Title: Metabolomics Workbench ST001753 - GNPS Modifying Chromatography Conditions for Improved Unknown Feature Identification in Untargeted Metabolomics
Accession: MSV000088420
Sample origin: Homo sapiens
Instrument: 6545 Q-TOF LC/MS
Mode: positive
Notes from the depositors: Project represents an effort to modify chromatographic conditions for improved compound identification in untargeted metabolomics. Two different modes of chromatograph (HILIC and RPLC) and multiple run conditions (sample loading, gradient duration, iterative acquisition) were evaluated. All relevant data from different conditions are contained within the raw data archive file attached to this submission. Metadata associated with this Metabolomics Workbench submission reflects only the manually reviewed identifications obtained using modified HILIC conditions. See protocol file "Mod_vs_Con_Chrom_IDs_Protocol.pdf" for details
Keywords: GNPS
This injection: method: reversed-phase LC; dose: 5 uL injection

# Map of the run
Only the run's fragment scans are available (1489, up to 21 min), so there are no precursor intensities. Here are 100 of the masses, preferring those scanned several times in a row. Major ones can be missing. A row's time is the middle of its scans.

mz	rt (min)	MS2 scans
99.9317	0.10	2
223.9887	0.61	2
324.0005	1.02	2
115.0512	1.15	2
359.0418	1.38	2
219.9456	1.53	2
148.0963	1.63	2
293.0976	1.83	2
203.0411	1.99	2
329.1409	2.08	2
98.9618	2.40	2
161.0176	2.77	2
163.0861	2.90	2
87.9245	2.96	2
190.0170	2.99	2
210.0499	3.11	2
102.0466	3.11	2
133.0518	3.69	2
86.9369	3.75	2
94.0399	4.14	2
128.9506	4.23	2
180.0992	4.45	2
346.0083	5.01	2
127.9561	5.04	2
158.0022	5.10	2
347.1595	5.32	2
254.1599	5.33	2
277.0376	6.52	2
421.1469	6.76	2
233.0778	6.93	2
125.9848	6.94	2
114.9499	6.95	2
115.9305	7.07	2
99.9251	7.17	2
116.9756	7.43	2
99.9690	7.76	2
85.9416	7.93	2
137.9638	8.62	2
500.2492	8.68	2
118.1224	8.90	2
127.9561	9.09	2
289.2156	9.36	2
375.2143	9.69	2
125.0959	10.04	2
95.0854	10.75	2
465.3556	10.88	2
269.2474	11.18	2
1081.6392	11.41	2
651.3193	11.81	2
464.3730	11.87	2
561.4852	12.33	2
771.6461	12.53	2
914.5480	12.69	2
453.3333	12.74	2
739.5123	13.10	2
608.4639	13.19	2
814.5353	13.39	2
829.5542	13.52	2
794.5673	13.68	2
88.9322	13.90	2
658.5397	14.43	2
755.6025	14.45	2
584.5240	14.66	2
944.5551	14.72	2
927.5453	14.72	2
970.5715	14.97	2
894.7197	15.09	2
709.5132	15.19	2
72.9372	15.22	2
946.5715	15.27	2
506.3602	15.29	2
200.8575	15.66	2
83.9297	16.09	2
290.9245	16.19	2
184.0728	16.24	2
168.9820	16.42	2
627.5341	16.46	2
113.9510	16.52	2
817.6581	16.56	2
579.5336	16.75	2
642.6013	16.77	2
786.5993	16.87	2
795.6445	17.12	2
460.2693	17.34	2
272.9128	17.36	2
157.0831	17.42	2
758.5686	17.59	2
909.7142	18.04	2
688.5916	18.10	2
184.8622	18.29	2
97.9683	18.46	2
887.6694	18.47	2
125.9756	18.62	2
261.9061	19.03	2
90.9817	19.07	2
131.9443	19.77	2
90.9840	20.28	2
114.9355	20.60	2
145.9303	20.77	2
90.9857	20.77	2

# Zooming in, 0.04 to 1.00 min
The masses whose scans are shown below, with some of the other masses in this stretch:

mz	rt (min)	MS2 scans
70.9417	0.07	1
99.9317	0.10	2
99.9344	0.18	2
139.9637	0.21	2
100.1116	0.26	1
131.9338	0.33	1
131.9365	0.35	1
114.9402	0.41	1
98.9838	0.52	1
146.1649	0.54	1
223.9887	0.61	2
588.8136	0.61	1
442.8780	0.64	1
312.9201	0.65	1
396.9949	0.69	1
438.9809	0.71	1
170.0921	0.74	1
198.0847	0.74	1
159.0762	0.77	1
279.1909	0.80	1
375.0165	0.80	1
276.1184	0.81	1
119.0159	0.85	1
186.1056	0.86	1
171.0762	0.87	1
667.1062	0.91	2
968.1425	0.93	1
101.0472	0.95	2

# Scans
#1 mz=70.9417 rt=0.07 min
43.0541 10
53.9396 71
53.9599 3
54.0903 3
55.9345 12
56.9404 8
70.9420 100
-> Likely inorganic or metal-containing ion. Estimated probability 0.80.

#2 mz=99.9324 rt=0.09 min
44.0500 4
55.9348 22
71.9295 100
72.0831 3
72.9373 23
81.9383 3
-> Likely inorganic or metal-containing ion. Estimated probability 0.80.

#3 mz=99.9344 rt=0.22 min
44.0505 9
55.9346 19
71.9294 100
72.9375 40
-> Likely inorganic or metal-containing ion. Estimated probability 0.80.

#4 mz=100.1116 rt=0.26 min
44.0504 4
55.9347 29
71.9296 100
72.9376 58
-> Tentative composition C6H14N+. Another ion of the same compound would help confirm this. Some main peaks are unassigned, so the spectrum may be mixed.

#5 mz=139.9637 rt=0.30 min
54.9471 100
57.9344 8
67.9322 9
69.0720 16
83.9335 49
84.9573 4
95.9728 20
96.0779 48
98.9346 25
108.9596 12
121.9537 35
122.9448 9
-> Likely inorganic or metal-containing ion. Estimated probability 0.80.

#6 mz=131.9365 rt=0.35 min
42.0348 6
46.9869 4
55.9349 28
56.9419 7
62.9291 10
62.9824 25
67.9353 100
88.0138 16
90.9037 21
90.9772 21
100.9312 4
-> Likely inorganic or metal-containing ion. Estimated probability 0.80.

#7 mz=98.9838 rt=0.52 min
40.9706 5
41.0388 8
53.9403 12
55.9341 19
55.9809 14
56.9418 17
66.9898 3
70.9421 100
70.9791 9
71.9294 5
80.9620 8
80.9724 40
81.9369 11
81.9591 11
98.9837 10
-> Likely inorganic or metal-containing ion. Estimated probability 0.80.

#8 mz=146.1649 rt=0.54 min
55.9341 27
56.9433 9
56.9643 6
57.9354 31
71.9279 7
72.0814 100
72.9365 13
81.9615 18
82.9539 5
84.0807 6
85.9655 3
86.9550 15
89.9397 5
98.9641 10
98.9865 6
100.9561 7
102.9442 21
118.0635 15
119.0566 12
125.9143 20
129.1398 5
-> Ion C7H20N3+, likely [M+H]+ of C7H19N3; structure open. Some main peaks are unassigned, so the spectrum may be mixed.

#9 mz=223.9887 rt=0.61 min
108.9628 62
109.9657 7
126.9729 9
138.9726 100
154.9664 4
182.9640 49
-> Likely inorganic or metal-containing ion. Estimated probability 0.80.

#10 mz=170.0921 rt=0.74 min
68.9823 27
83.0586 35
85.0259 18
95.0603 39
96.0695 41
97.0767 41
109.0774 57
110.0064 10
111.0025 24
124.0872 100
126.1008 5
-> Neutral losses: CH2O2 to 124.0872, C2H5NO2 to 95.0603. Tentative composition C7H12N3O2+. The call may need more than this one scan. Estimated probability 0.67.
Chance of each structure for C7H11N3O2 [M+H]+: 1-Methyl-L-histidine, Cn1cnc(CC(N)C(=O)O)c1: 0.19 | 3-methylhistidine, Cn1cncc1CC(N)C(=O)O: 0.07 | something else: 0.74

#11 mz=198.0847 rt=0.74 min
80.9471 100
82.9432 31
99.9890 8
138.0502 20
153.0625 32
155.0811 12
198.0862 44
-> Neutral losses: CH3NO to 153.0625. Tentative composition C6H13N3NaO3+. The call may need more than this one scan. Some main peaks are unassigned, so the spectrum may be mixed.

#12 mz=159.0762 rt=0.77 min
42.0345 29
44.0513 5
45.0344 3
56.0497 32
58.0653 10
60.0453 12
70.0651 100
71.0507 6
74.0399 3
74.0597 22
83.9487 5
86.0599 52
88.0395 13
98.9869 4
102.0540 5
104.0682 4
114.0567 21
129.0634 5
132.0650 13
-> Composition C6H11N2O3+; not identified further. Estimated probability 0.97.

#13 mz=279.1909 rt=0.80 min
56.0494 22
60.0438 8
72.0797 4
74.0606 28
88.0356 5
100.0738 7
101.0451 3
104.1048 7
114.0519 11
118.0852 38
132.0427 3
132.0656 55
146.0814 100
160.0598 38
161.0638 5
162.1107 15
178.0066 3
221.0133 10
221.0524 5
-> Small ions: 146.0814 C6H12NO3+, 132.0656 C5H10NO3+, 118.0852 C5H12NO2+, 74.0606 C3H8NO+, 56.0494 C3H6N+. Tentative formulas, best first: C12H27N2O5+ 0.09. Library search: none.

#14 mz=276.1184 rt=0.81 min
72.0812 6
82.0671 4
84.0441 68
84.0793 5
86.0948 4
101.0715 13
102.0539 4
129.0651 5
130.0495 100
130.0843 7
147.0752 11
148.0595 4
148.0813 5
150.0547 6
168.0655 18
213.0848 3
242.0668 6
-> Composition C10H18N3O6+; not identified further. Estimated probability 1.00.

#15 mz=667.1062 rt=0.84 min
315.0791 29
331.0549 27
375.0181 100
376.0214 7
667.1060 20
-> Tentative formulas, best first: C33H24NaO14+ 0.09. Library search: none.

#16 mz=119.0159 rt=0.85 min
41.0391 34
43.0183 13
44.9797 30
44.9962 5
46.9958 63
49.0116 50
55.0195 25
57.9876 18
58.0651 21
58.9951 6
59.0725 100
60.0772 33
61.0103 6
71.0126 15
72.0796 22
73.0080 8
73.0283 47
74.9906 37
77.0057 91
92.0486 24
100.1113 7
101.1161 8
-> Neutral losses: C2H2O to 77.0057, CH4S to 71.0126. Small ions: 73.0283 C3H5O2+, 71.0126 C3H3O2+, 43.0183 C2H3O+, 41.0391 C3H5+. Formula: undetermined. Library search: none.

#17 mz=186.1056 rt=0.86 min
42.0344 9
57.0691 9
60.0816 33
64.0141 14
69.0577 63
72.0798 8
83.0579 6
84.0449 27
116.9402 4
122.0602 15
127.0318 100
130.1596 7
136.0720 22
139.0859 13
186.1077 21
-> Neutral losses: C3H9N to 127.0318. Ion C8H16N3S+, likely [M+H]+ of C8H15N3S; structure open. Estimated probability 0.88.

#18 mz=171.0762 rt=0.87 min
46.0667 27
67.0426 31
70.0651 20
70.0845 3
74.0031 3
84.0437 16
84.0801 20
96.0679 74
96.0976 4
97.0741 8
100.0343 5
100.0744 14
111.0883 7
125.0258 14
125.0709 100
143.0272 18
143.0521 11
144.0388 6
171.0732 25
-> Ion C7H11N2O3+, likely [M+H]+ of C7H10N2O3; structure open. Estimated probability 0.98.
Chance of each structure for C7H10N2O3 [M+H]+: 1-methyl-5-imidazolelactic acid, Cn1cncc1CC(O)C(=O)O: 0.08 | 2-hydroxy-3-(1-methylimidazol-4-yl)propanoic acid, Cn1cnc(CC(O)C(=O)O)c1: 0.04 | something else: 0.88

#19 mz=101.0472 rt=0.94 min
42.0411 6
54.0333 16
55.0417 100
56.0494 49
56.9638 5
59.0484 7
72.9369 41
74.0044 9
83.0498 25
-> Neutral losses: CH2O2 to 55.0417. Small ions: 59.0484 C3H7O+, 56.0494 C3H6N+, 54.0333 C3H4N+. Formula: undetermined. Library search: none.

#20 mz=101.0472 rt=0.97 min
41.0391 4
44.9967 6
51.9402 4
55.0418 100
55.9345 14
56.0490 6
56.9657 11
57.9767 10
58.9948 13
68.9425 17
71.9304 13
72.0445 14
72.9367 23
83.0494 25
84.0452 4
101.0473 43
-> Neutral losses: CH2O2 to 55.0418. Small ions: 72.0445 C3H6NO+, 56.0490 C3H6N+. Formula: undetermined. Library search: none.

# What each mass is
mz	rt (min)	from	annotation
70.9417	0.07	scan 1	probably an inorganic or metal-containing ion
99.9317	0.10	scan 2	probably an inorganic or metal-containing ion
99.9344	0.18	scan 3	probably an inorganic or metal-containing ion
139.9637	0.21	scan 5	probably an inorganic or metal-containing ion
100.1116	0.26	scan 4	tentatively C6H14N+ (the spectrum may be mixed)
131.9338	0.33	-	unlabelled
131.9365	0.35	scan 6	probably an inorganic or metal-containing ion
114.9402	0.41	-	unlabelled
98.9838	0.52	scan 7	probably an inorganic or metal-containing ion
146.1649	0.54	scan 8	probably C7H19N3 [M+H]+ (the spectrum may be mixed)
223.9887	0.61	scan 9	probably an inorganic or metal-containing ion
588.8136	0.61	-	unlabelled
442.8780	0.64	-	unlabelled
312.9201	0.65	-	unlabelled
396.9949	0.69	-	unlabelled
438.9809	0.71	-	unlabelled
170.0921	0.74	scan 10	tentatively C7H12N3O2+
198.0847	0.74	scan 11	tentatively C6H13N3NaO3+ (the spectrum may be mixed)
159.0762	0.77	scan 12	C6H11N2O3+
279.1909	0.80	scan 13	unlabelled
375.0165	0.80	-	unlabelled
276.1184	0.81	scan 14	C10H18N3O6+
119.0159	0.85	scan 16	unlabelled
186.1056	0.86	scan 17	probably C8H15N3S [M+H]+
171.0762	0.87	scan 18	probably C7H10N2O3 [M+H]+
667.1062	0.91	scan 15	unlabelled
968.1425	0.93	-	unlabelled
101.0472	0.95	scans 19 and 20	unlabelled